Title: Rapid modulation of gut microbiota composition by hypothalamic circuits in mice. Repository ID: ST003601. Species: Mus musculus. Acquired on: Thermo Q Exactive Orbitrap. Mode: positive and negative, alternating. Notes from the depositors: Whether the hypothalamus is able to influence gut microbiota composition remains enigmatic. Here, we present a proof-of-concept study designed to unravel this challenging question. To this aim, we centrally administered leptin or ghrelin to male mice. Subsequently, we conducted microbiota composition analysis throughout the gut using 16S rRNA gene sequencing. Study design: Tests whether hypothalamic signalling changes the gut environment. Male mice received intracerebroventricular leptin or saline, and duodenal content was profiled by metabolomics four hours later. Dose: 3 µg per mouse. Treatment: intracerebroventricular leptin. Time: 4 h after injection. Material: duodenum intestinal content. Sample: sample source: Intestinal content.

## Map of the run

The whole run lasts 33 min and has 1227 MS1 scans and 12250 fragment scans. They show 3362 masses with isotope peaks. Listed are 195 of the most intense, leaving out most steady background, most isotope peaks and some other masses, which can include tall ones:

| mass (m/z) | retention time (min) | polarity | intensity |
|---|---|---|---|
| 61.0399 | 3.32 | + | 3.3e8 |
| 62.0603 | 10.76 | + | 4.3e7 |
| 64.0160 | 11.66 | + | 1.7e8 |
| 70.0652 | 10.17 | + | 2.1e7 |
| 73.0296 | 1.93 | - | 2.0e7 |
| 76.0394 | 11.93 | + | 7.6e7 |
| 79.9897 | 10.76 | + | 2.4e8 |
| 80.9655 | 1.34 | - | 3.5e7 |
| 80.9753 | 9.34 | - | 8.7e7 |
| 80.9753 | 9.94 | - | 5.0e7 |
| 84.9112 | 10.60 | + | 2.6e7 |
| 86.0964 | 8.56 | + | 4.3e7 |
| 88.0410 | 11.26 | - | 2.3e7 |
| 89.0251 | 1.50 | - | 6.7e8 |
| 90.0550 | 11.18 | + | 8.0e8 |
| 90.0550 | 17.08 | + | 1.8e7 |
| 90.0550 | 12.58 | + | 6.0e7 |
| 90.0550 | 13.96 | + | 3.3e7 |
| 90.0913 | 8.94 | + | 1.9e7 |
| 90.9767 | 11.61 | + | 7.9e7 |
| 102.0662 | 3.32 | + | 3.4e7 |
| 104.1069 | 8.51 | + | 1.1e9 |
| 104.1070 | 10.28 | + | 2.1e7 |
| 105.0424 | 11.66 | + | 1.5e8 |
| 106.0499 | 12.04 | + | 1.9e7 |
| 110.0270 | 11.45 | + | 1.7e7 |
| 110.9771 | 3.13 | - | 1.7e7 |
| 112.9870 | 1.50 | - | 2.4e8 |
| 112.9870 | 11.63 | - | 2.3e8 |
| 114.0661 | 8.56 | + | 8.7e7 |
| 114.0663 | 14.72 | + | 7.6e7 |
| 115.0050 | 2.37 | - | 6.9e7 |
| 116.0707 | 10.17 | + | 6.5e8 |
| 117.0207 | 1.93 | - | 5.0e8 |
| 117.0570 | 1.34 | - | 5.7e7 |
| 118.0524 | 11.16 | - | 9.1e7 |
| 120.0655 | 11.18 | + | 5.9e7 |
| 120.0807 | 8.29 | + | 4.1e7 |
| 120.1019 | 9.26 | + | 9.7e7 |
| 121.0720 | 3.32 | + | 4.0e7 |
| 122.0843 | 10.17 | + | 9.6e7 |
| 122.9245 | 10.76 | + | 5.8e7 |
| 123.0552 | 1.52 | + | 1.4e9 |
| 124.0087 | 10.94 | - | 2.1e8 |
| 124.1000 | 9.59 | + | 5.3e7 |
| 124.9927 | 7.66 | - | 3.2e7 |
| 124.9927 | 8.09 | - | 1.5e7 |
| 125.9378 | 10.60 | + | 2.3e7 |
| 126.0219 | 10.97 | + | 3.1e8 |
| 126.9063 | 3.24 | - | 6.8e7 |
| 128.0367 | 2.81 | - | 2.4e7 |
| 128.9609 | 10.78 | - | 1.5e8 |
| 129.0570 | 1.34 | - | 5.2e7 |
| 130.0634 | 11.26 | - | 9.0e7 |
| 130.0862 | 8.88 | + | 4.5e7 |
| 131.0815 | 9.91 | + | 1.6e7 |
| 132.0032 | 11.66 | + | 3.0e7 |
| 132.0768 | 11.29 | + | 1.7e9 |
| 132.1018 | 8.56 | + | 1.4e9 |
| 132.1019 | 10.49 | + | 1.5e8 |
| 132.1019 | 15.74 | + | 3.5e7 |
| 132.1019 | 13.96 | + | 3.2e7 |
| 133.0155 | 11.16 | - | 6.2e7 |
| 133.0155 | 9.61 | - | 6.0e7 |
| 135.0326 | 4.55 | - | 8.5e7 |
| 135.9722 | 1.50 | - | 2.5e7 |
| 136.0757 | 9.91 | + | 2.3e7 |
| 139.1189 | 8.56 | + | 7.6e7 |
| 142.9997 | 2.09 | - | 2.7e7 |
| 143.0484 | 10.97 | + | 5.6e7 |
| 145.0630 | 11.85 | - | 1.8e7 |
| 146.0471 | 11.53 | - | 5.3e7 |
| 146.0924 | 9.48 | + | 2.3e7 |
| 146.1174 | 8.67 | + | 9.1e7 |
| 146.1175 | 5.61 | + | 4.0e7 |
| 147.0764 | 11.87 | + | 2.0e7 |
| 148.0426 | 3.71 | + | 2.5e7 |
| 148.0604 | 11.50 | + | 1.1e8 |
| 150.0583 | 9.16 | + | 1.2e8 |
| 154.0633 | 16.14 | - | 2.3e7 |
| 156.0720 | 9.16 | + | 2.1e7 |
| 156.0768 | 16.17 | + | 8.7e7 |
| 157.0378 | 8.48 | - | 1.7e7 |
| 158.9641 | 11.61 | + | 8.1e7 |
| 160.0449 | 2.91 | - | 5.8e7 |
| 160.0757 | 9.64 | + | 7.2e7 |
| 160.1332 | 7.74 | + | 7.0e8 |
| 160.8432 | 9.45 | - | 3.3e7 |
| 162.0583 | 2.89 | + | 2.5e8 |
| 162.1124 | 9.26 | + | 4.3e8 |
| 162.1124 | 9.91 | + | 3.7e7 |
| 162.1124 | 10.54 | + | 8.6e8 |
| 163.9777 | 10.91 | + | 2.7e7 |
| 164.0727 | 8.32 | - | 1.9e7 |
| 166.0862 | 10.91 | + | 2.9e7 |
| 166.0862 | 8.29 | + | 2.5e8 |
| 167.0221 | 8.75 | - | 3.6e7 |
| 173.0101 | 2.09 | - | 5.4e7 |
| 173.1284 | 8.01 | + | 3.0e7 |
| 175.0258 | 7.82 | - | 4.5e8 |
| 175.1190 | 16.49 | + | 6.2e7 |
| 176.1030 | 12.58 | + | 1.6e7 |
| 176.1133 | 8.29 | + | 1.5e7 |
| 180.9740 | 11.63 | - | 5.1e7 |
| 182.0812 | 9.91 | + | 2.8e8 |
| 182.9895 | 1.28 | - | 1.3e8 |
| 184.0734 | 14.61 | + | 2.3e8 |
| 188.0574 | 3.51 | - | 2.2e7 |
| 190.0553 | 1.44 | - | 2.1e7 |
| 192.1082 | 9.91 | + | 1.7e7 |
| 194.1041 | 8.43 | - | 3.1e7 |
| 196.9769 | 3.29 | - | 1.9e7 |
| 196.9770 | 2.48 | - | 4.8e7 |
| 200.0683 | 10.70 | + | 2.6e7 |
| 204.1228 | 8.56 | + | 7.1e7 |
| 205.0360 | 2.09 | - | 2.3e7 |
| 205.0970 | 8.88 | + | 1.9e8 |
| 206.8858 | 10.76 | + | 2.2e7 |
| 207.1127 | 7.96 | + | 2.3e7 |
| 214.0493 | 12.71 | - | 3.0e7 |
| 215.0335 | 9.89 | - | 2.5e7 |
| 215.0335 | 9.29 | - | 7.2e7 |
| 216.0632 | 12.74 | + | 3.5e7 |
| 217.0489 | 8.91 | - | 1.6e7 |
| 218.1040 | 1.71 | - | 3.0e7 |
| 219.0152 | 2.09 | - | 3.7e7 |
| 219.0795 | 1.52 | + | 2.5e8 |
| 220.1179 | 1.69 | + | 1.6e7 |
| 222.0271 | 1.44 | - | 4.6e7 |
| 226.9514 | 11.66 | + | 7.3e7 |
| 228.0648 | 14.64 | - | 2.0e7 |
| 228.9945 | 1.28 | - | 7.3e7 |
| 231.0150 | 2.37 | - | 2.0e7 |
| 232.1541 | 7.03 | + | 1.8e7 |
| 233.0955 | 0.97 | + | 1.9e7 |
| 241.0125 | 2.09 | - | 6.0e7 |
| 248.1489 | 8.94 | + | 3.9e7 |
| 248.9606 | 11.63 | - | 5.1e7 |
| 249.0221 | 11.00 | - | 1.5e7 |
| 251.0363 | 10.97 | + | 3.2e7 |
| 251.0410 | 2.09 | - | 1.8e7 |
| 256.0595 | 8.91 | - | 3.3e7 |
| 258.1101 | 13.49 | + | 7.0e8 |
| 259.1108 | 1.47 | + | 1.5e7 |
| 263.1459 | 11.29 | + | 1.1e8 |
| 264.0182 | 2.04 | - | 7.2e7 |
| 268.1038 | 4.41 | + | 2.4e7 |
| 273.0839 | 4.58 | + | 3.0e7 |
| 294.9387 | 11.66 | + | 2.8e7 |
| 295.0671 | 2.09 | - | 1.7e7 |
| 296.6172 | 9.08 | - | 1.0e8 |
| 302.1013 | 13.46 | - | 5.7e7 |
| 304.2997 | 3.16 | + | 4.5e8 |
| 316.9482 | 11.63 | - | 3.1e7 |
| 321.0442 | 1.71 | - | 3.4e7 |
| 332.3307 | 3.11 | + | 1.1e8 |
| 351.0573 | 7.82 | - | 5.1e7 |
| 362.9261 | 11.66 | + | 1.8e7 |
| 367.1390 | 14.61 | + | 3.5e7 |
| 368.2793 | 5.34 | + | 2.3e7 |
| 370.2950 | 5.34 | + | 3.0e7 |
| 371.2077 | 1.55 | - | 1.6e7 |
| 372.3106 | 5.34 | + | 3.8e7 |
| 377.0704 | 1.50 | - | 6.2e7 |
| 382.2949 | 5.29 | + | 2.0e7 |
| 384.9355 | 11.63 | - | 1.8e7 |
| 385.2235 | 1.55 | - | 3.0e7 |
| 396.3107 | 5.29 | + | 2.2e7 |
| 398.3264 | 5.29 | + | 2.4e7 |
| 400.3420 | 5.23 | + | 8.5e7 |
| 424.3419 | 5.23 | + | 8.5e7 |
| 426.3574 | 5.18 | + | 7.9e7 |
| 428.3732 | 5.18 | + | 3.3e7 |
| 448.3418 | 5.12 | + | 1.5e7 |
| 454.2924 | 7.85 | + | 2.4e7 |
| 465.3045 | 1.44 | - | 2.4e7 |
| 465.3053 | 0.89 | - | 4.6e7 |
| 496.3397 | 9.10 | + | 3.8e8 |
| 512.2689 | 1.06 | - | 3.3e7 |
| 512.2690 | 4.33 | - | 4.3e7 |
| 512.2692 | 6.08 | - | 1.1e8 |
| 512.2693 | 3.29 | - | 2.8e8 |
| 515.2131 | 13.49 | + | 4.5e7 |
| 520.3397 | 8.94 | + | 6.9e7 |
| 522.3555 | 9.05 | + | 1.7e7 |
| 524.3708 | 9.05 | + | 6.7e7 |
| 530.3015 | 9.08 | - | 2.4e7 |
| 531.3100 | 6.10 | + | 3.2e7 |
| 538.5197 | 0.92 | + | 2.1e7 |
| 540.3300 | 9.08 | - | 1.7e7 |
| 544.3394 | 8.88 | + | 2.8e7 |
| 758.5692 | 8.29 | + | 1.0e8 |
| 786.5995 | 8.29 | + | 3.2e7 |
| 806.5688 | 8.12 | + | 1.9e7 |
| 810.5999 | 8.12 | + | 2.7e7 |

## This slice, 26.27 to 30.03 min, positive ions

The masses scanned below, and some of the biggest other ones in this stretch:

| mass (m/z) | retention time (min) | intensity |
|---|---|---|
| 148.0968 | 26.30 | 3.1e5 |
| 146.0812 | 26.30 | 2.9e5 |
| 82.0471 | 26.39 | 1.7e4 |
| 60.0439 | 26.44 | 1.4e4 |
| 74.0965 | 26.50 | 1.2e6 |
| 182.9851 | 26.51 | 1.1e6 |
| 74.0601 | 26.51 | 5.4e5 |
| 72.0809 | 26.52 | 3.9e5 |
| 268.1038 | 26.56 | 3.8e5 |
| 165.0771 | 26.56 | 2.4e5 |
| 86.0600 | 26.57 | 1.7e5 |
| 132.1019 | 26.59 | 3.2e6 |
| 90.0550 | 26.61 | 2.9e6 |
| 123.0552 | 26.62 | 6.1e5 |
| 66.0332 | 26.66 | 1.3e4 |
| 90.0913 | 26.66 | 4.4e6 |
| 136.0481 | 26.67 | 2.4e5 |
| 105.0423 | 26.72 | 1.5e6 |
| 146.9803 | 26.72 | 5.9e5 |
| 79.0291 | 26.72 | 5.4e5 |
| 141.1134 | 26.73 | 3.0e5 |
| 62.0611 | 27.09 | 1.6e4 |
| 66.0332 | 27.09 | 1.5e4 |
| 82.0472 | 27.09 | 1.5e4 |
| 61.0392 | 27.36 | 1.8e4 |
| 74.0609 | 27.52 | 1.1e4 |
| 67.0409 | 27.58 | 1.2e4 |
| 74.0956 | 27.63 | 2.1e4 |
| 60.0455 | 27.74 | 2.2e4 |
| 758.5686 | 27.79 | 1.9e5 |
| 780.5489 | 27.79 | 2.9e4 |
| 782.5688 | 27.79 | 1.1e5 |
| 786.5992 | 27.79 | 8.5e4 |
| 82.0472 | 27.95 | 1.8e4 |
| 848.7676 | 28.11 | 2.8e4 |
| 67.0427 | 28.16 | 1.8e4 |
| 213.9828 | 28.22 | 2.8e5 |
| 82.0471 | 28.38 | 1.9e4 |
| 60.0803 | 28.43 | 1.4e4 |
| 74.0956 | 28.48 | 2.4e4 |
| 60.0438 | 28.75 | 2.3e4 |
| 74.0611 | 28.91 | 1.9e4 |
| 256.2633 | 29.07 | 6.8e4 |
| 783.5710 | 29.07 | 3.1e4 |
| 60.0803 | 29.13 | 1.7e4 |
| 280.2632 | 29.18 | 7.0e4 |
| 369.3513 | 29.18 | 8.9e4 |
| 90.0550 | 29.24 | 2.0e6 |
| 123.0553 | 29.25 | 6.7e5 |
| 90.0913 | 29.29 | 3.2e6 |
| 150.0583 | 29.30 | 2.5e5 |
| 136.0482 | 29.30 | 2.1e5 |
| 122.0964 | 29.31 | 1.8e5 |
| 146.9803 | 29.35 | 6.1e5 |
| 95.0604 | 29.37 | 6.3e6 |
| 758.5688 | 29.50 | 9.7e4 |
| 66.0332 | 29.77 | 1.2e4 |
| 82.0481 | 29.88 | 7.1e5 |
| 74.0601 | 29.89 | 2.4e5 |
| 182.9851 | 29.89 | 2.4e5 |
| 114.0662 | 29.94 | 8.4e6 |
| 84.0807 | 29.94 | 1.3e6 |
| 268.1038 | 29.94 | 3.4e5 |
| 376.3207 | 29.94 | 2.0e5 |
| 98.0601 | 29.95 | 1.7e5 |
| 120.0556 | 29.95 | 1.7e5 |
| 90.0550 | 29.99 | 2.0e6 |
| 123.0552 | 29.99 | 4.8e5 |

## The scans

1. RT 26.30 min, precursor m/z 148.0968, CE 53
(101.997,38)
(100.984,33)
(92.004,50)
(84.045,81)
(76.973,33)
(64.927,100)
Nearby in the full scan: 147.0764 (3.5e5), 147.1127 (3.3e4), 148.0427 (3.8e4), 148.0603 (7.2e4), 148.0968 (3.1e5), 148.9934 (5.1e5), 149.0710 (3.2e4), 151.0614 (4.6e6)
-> Tentative composition C6H14NO3+. Much of the strong signal is not assigned to this ion.

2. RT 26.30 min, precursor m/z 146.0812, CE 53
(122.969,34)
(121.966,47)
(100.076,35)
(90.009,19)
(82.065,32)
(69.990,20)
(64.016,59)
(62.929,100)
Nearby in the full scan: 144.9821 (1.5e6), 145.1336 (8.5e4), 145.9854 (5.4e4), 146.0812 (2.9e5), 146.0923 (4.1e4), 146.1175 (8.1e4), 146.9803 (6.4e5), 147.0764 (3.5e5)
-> Tentative composition C6H12NO3+. Much of the strong signal is not assigned to this ion.

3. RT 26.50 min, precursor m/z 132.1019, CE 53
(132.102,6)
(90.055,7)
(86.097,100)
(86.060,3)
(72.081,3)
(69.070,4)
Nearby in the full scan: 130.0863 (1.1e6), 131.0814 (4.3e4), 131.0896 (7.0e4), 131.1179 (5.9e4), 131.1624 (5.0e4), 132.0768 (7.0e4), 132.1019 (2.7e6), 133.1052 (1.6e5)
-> [M+H]+ of C6H13NO2; a weak lead is Leucine, CC(C)CC(N)C(=O)O or something close to it. Class: Carboxylic acids and derivatives.
Peak assignments:
  132.102: C6H14NO2+ precursor
  90.055: C3H8NO2+ (C3H6 lost)
  86.097: C5H12N+ (CH2O2 lost)
  69.070: C5H9+ (CH5NO2 lost)

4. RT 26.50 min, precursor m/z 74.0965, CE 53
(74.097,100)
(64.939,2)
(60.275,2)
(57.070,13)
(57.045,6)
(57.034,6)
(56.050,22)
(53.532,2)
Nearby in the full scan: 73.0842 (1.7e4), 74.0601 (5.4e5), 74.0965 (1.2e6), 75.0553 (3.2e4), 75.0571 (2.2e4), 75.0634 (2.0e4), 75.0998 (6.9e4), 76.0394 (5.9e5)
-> Composition C4H12N+; not identified further.

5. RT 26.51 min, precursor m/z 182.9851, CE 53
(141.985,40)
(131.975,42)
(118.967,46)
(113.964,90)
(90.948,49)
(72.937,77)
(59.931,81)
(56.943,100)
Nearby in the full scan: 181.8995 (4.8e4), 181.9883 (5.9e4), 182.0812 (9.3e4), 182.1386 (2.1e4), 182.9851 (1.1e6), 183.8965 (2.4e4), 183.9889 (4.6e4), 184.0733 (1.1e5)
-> Likely inorganic or metal-containing ion.

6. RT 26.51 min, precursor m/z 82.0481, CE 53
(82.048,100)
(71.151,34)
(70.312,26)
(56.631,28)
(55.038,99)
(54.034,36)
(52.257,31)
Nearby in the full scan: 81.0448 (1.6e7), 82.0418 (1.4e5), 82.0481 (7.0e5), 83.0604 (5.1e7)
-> Composition C4H5N2+; not identified further. The selected precursor is its M+1 isotope peak.

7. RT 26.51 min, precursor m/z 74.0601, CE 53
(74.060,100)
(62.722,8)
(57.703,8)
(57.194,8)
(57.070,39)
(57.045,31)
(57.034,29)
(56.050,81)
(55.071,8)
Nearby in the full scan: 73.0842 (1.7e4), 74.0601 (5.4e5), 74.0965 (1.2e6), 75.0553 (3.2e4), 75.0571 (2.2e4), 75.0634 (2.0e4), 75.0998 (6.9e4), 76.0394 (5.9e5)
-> C3H8NO+; most likely C3H7NO as [M+H]+. No structure assigned. This scan alone may not settle the call. The spectrum may be mixed.
Chance of each structure for C3H7NO [M+H]+:
  0.23 Dimethylformamide, CN(C)C=O
  0.06 N-Methylacetamide, CNC(C)=O
  0.06 Aminoacetone, CC(=O)CN
  0.05 Acetone oxime, CC(C)=NO
  0.04 Oxazolidine, C1COCN1
  0.56 none of these
Peak assignments:
  74.060: C3H8NO+ precursor
  57.034: C3H5O+ (NH3 lost)
  56.050: C3H6N+ (H2O lost)

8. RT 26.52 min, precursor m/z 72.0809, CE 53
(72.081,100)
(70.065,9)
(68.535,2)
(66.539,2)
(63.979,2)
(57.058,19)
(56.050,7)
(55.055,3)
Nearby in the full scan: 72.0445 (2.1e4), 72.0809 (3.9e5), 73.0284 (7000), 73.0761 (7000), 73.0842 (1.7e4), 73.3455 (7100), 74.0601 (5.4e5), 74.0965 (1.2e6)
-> Composition C4H10N+; not identified further. May be an in-source fragment.
Peak assignments:
  72.081: C4H10N+ precursor
  56.050: C3H6N+ (CH4 lost)
  55.055: C4H7+ (NH3 lost)

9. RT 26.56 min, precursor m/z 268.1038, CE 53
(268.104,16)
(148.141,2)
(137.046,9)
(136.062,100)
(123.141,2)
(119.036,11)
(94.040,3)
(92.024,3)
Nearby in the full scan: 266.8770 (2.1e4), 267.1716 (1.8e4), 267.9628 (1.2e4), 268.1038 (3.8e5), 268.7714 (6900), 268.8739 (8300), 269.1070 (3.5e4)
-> [M+H]+ of C10H13N5O4, probably Adenosine, Nc1ncnc2c1ncn2C1OC(CO)C(O)C1O. Class: Purine nucleosides.
Chance of each structure for C10H13N5O4 [M+H]+:
  0.84 Adenosine, Nc1ncnc2c1ncn2C1OC(CO)C(O)C1O
  0.16 none of these
Peak assignments:
  268.104: C10H14N5O4+ precursor
  137.046: C5H5N4O+ (C5H9NO3 lost)
  136.062: C5H6N5+ protonated adenine
  119.036: C5H3N4+ (C5H11NO4 lost)

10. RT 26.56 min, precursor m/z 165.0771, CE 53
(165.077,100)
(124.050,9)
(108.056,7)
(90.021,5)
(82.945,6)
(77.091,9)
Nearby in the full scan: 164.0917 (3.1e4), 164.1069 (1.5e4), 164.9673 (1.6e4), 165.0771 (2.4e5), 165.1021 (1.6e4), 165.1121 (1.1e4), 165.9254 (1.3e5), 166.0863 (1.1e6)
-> Composition C7H9N4O+; not identified further.
Peak assignments:
  165.077: C7H9N4O+ precursor
  124.050: C5H6N3O+ (C2H3N lost)
  108.056: C5H6N3+ (C2H3NO lost)

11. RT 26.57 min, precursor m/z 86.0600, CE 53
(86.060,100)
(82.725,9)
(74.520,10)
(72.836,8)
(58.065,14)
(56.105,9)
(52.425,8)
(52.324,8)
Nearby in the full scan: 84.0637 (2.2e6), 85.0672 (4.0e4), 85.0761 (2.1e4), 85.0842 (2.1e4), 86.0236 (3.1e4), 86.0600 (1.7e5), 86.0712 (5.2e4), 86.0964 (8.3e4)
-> Composition C4H8NO+; not identified further. This scan alone may not settle the call.

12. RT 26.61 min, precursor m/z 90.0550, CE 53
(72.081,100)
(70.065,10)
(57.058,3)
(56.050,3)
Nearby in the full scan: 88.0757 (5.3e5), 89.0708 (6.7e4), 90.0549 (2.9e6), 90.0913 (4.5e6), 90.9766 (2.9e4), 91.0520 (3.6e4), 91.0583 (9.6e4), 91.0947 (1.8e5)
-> Composition C3H8NO2+; not identified further. Much of the strong signal is not assigned to this ion. The spectrum may be mixed.

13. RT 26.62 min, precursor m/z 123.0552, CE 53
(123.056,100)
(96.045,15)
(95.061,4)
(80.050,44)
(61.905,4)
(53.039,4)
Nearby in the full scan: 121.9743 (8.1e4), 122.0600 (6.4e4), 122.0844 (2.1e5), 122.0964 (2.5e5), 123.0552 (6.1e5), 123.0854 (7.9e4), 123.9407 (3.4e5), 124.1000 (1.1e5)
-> [M+H]+ of C6H6N2O, probably Nicotinamide, NC(=O)c1cccnc1. Class: Pyridines and derivatives.
Chance of each structure for C6H6N2O [M+H]+:
  0.71 Nicotinamide, NC(=O)c1cccnc1
  0.04 Isonicotinamide, NC(=O)c1ccncc1
  0.25 none of these
Peak assignments:
  123.056: C6H7N2O+ precursor
  96.045: C5H6NO+ (HCN lost)
  95.061: C5H7N2+ (CO lost)
  80.050: C5H6N+ (HNCO lost)
  53.039: C4H5+ (C2H2N2O lost)

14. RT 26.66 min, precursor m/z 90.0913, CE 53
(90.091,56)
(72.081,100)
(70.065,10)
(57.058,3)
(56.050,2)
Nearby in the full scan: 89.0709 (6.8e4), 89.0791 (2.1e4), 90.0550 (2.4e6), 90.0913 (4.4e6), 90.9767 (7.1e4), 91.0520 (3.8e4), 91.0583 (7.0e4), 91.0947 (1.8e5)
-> [M+H]+ of C4H11NO, probably Dimethylethanolamine, CN(C)CCO. Class: Organonitrogen compounds.
Chance of each structure for C4H11NO [M+H]+:
  0.77 Dimethylethanolamine, CN(C)CCO
  0.23 none of these
Peak assignments:
  90.091: C4H12NO+ precursor
  72.081: C4H10N+ (H2O lost)

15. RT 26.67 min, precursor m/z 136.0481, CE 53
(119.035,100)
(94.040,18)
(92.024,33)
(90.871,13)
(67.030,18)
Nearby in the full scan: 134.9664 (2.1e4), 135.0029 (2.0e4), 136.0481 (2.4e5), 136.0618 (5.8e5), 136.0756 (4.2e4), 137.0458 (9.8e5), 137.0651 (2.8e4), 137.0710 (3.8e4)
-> Composition C4H7N3NaO+; not identified further. This ion alone may not settle the call. The spectrum may be mixed.

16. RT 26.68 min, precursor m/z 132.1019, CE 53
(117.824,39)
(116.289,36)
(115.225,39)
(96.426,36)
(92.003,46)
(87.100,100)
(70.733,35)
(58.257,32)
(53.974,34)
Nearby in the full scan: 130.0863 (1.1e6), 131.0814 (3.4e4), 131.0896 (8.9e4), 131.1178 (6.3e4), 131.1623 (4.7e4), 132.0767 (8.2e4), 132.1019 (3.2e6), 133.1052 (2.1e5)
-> Composition C6H14NO2+; not identified further. Much of the strong signal is not assigned to this ion.

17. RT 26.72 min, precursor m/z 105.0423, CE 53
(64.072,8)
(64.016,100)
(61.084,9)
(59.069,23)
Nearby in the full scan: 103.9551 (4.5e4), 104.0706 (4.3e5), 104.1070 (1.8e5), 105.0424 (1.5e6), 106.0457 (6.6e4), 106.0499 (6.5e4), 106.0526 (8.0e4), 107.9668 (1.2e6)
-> Tentative composition C4H6N2Na+. This scan alone may not settle the call.
Peak assignments:
  64.016: C2H3NNa+ (C2H3N lost)

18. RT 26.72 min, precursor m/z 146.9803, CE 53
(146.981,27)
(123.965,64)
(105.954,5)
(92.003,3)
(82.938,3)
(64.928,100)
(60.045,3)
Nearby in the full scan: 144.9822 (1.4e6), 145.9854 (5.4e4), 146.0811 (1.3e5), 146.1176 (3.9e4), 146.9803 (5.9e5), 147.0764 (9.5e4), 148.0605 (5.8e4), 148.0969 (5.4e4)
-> Likely inorganic or metal-containing ion.

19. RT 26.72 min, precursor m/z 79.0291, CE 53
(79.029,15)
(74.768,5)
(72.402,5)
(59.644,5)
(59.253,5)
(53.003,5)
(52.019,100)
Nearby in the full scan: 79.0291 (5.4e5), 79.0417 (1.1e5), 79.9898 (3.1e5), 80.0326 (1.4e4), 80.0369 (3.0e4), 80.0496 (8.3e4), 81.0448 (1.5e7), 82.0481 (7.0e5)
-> C4H3N2+; most likely C4H2N2 as [M+H]+. No structure assigned.
Peak assignments:
  79.029: C4H3N2+ precursor
  52.019: C3H2N+ (HCN lost)

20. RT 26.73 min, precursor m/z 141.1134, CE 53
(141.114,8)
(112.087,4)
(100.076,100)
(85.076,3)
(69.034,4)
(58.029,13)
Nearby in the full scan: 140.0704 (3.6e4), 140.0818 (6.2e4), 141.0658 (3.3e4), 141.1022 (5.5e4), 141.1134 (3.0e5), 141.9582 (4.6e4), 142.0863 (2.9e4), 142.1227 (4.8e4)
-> Composition C6H13N4+; not identified further.

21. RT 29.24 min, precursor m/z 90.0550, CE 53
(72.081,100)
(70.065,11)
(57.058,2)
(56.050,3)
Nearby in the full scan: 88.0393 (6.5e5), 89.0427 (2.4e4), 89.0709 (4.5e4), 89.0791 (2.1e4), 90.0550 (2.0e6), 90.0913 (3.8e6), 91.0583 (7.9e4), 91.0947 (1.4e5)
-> Composition C3H8NO2+; not identified further. Much of the strong signal is not assigned to this ion. The spectrum may be mixed.

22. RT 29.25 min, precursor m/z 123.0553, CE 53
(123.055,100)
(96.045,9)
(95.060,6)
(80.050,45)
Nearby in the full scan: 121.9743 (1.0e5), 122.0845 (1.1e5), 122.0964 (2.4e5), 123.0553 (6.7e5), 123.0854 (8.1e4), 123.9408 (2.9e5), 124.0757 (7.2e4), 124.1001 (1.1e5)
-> [M+H]+ of C6H6N2O, probably Nicotinamide, NC(=O)c1cccnc1. Class: Pyridines and derivatives.
Chance of each structure for C6H6N2O [M+H]+:
  0.89 Nicotinamide, NC(=O)c1cccnc1
  0.04 Isonicotinamide, NC(=O)c1ccncc1
  0.07 none of these
Peak assignments:
  123.055: C6H7N2O+ precursor
  96.045: C5H6NO+ (HCN lost)
  95.060: C5H7N2+ (CO lost)
  80.050: C5H6N+ (HNCO lost)

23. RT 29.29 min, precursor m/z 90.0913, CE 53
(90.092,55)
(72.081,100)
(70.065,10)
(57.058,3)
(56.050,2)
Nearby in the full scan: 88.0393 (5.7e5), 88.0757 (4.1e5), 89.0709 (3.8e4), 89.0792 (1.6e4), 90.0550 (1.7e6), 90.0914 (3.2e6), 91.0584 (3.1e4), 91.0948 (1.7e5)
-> [M+H]+ of C4H11NO, probably Dimethylethanolamine, CN(C)CCO. Class: Organonitrogen compounds.
Chance of each structure for C4H11NO [M+H]+:
  0.77 Dimethylethanolamine, CN(C)CCO
  0.23 none of these
Peak assignments:
  90.092: C4H12NO+ precursor
  72.081: C4H10N+ (H2O lost)

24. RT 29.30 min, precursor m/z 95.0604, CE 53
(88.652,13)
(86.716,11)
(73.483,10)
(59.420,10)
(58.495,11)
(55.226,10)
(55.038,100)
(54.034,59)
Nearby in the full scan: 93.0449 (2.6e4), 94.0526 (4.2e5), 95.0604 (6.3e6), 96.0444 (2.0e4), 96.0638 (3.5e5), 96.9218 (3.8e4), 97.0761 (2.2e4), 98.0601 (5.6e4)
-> Composition C5H7N2+; not identified further. May be an in-source fragment. Much of the strong signal is not assigned to this ion.

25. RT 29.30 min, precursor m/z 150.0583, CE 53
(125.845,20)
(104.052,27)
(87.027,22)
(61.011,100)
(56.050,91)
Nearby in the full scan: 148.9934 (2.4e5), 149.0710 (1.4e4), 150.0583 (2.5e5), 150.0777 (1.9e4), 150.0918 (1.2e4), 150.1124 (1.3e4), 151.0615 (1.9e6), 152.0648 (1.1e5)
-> Losses from the precursor: CH2O2 to 104.052. By mass alone: 56.050 C3H6N+. No formula scored well. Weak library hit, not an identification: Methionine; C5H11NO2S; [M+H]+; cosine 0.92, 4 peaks.

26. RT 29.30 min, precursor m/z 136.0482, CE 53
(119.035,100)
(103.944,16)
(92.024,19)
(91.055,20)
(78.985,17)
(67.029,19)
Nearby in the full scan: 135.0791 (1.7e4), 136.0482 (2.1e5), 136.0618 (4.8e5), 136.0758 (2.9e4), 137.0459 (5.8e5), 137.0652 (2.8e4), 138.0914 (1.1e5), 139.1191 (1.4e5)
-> Tentative composition C4H7N3NaO+. This ion alone may not settle the call. The spectrum may be mixed.

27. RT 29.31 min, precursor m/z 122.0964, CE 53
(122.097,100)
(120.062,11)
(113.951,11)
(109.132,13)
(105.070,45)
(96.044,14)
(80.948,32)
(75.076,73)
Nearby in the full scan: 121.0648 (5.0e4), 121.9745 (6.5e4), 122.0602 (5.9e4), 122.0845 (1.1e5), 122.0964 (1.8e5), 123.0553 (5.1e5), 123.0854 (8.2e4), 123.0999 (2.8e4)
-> Composition C8H12N+; not identified further. The spectrum may be mixed.

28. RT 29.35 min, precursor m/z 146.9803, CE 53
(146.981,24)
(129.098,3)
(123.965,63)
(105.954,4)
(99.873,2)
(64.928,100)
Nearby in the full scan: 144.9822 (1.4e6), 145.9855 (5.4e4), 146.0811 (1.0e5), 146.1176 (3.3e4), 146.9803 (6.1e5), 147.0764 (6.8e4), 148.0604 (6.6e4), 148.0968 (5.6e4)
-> Likely inorganic or metal-containing ion.

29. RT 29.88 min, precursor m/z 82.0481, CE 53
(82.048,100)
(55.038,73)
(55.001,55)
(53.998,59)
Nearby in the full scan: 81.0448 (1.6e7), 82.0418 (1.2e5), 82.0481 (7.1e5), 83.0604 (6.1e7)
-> Composition C4H5N2+; not identified further. The selected precursor is its M+1 isotope peak.

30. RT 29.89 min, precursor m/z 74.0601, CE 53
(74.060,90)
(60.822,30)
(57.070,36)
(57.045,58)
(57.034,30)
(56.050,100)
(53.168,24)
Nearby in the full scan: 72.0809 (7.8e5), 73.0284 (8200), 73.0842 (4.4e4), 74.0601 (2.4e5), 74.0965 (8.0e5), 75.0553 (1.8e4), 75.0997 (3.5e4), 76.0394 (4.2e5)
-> C3H8NO+; most likely C3H7NO as [M+H]+. No structure assigned. The spectrum may be mixed.

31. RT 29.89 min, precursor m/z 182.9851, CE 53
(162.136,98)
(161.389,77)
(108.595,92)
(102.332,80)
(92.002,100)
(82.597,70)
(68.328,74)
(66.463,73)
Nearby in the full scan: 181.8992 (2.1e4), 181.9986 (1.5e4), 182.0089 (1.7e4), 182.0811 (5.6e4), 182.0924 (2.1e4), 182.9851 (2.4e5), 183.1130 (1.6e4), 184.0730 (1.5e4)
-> Likely inorganic or metal-containing ion. This scan alone may not settle the call.

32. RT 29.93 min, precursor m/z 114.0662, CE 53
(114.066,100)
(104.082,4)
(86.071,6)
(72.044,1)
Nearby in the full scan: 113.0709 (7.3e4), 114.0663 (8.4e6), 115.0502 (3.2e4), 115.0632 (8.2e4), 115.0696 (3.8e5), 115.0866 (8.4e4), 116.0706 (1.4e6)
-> [M+H]+ of C4H7N3O, probably Creatinine, CN1CC(=O)NC1=N.
Chance of each structure:
  0.71 Creatinine, CN1CC(=O)NC1=N as [M+H]+
  0.05 Creatine, CN(CC(=O)O)C(=N)N as [M+H-H2O]+
  0.24 none of these
Peak assignments:
  114.066: C4H8N3O+ precursor
  86.071: C3H8N3+ (CO lost)
  72.044: C3H6NO+ (CH2N2 lost)

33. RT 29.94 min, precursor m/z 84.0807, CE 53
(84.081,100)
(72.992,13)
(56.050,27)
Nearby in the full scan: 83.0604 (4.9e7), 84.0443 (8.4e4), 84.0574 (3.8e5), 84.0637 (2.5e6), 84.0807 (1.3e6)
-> Composition C5H10N+; not identified further. This scan alone may not settle the call. The spectrum may be mixed.
Peak assignments:
  84.081: C5H10N+ precursor
  56.050: C3H6N+ (C2H4 lost)

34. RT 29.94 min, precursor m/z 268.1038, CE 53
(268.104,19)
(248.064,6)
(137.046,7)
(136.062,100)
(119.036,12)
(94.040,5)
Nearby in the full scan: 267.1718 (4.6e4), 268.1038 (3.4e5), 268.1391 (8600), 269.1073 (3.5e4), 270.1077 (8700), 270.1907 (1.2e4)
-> [M+H]+ of C10H13N5O4, probably Adenosine, Nc1ncnc2c1ncn2C1OC(CO)C(O)C1O. Class: Purine nucleosides.
Chance of each structure for C10H13N5O4 [M+H]+:
  0.84 Adenosine, Nc1ncnc2c1ncn2C1OC(CO)C(O)C1O
  0.16 none of these
Peak assignments:
  268.104: C10H14N5O4+ precursor
  137.046: C5H5N4O+ (C5H9NO3 lost)
  136.062: C5H6N5+ protonated adenine
  119.036: C5H3N4+ (C5H11NO4 lost)
  94.040: C4H4N3+ (C6H10N2O4 lost)

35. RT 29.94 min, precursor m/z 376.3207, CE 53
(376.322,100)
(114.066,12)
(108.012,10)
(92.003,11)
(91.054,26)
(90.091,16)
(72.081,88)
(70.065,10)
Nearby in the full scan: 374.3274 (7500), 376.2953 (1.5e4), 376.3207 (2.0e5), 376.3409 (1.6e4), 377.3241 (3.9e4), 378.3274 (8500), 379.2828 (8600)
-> [M+H]+ of C24H41NO2; a weak lead is CCCCCC=CCC=CCC=CCC=CCCCC(=O)OCCN(C)C or something close to it.
Chance of each structure for C24H41NO2 [M+H]+:
  0.31 CCCCCC=CCC=CCC=CCC=CCCCC(=O)OCCN(C)C
  0.07 CCCCCCC#CC1CCCC1CC=CCCCC(=O)OCCN(C)C
  0.05 N-(4-hydroxybutyl)icosa-5,8,11,14-tetraenamide, CCCCCC=CCC=CCC=CCC=CCCCC(=O)NCCCCO
  0.57 none of these
Peak assignments:
  376.322: C24H42NO2+ precursor
  91.054: C7H7+
  90.091: C4H12NO+
  72.081: C4H10N+
  70.065: C4H8N+

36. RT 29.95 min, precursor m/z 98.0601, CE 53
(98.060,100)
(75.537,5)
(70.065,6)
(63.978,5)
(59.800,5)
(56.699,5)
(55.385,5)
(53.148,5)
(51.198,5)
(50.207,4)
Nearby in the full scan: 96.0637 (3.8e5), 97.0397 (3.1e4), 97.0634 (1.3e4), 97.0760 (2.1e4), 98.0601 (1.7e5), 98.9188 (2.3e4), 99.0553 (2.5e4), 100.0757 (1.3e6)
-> Composition C5H8NO+; not identified further. This scan alone may not settle the call.

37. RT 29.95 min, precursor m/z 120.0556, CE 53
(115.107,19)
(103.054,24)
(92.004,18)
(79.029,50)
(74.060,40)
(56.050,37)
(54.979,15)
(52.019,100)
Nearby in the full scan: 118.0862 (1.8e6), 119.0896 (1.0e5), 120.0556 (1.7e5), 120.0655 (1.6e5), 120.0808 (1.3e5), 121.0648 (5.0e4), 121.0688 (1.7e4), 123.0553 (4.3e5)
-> Composition C6H6N3+; not identified further. This scan alone may not settle the call. The spectrum may be mixed.

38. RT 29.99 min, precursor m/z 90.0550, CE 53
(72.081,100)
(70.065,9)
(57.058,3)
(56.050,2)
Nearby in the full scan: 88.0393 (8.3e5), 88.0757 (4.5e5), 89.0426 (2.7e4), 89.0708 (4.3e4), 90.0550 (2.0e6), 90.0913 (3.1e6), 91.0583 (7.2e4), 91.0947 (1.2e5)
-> Composition C3H8NO2+; not identified further. Much of the strong signal is not assigned to this ion. The spectrum may be mixed.

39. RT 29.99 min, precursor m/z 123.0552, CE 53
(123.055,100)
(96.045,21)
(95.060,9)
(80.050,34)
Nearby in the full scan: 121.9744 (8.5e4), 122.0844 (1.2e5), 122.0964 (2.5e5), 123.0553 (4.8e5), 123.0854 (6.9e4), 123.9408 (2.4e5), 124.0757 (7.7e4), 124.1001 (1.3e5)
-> [M+H]+ of C6H6N2O, probably Nicotinamide, NC(=O)c1cccnc1. Class: Pyridines and derivatives.
Chance of each structure for C6H6N2O [M+H]+:
  0.88 Nicotinamide, NC(=O)c1cccnc1
  0.04 Isonicotinamide, NC(=O)c1ccncc1
  0.08 none of these
Peak assignments:
  123.055: C6H7N2O+ precursor
  96.045: C5H6NO+ (HCN lost)
  95.060: C5H7N2+ (CO lost)
  80.050: C5H6N+ (HNCO lost)

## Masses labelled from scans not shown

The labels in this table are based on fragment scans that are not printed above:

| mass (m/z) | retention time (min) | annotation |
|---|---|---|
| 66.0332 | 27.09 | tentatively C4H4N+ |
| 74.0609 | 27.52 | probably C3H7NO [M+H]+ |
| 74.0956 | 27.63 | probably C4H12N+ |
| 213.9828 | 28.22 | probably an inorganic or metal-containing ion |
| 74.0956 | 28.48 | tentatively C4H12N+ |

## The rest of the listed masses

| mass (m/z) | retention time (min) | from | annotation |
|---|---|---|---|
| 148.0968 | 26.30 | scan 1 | tentatively C6H14NO3+ (the spectrum may be mixed) |
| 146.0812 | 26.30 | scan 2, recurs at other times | tentatively C6H12NO3+ (the spectrum may be mixed) (perhaps background, or a peak's tail) |
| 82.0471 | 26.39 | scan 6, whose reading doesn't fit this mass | unknown |
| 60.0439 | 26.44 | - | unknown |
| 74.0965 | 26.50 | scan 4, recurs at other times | probably C4H12N+ (perhaps background, or a peak's tail) |
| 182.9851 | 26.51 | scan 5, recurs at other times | probably an inorganic or metal-containing ion (perhaps background, or a peak's tail) |
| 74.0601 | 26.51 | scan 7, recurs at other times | probably C3H7NO [M+H]+ (the spectrum may be mixed) (perhaps background, or a peak's tail) |
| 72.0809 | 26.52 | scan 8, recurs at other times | C4H10N+ (perhaps background, or a peak's tail) |
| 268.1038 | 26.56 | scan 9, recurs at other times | likely Adenosine, C10H13N5O4 [M+H]+ (perhaps background, or a peak's tail) |
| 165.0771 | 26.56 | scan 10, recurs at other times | C7H9N4O+ (perhaps background, or a peak's tail) |
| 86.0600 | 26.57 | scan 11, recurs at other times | probably C4H8NO+ (perhaps background, or a peak's tail) |
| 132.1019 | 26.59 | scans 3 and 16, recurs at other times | tentatively Leucine or an isomer, C6H13NO2 [M+H]+ (perhaps background, or a peak's tail) |
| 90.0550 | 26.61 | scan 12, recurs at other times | probably C3H8NO2+ (the spectrum may be mixed) (perhaps background, or a peak's tail) |
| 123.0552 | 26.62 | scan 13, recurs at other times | likely Nicotinamide, C6H6N2O [M+H]+ (perhaps background, or a peak's tail) |
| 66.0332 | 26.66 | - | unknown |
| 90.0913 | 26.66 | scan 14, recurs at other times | likely Dimethylethanolamine, C4H11NO [M+H]+ (perhaps background, or a peak's tail) |
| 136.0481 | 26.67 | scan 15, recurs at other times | probably C4H7N3NaO+ (the spectrum may be mixed) (perhaps background, or a peak's tail) |
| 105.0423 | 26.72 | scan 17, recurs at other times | tentatively C4H6N2Na+ (perhaps background, or a peak's tail) |
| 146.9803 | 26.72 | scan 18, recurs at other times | probably an inorganic or metal-containing ion (perhaps background, or a peak's tail) |
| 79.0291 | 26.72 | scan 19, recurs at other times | probably C4H2N2 [M+H]+ (perhaps background, or a peak's tail) |
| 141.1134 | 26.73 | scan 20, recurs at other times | probably C6H13N4+ (perhaps background, or a peak's tail) |
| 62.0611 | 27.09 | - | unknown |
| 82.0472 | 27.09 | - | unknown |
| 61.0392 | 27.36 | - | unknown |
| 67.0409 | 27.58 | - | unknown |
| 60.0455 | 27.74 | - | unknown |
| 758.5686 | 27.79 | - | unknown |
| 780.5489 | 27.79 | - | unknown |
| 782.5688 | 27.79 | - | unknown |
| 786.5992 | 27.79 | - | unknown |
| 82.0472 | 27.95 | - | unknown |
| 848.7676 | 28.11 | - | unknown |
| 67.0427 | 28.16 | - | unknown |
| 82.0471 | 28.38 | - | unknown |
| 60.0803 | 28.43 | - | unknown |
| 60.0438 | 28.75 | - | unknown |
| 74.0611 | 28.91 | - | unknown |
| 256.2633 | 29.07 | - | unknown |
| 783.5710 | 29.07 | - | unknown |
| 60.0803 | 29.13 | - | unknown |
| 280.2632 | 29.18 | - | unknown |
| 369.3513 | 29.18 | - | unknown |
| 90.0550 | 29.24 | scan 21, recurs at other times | probably C3H8NO2+ (the spectrum may be mixed) (perhaps background, or a peak's tail) |
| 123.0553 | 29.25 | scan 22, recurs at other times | likely Nicotinamide, C6H6N2O [M+H]+ (perhaps background, or a peak's tail) |
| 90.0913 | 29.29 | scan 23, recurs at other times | likely Dimethylethanolamine, C4H11NO [M+H]+ (perhaps background, or a peak's tail) |
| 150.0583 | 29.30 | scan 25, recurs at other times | unknown (perhaps background, or a peak's tail) |
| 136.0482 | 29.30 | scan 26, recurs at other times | tentatively C4H7N3NaO+ (the spectrum may be mixed) (perhaps background, or a peak's tail) |
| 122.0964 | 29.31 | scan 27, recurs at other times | probably C8H12N+ (the spectrum may be mixed) (perhaps background, or a peak's tail) |
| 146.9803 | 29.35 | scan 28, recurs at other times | probably an inorganic or metal-containing ion (perhaps background, or a peak's tail) |
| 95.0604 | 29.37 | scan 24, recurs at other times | probably C5H7N2+ (the spectrum may be mixed) (perhaps background, or a peak's tail) |
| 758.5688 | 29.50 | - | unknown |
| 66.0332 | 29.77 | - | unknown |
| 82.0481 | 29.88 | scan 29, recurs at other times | perhaps an isotope peak of C4H5N2+ (perhaps background, or a peak's tail) |
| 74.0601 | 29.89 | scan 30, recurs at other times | probably C3H7NO [M+H]+ (the spectrum may be mixed) (perhaps background, or a peak's tail) |
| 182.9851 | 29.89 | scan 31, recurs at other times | probably an inorganic or metal-containing ion (perhaps background, or a peak's tail) |
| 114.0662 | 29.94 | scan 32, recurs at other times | likely Creatinine, C4H7N3O [M+H]+ (perhaps background, or a peak's tail) |
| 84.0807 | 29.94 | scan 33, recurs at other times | probably C5H10N+ (the spectrum may be mixed) (perhaps background, or a peak's tail) |
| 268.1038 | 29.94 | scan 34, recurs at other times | likely Adenosine, C10H13N5O4 [M+H]+ (perhaps background, or a peak's tail) |
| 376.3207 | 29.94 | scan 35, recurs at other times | tentatively CCCCCC=CCC=CCC=CCC=CCCCC(=O)OCCN(C)C or an isomer, C24H41NO2 [M+H]+ (perhaps background, or a peak's tail) |
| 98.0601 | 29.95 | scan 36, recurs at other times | probably C5H8NO+ (perhaps background, or a peak's tail) |
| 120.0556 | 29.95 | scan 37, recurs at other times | probably C6H6N3+ (the spectrum may be mixed) (perhaps background, or a peak's tail) |
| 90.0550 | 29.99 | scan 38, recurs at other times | probably C3H8NO2+ (the spectrum may be mixed) (perhaps background, or a peak's tail) |
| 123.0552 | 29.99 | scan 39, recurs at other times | likely Nicotinamide, C6H6N2O [M+H]+ (perhaps background, or a peak's tail) |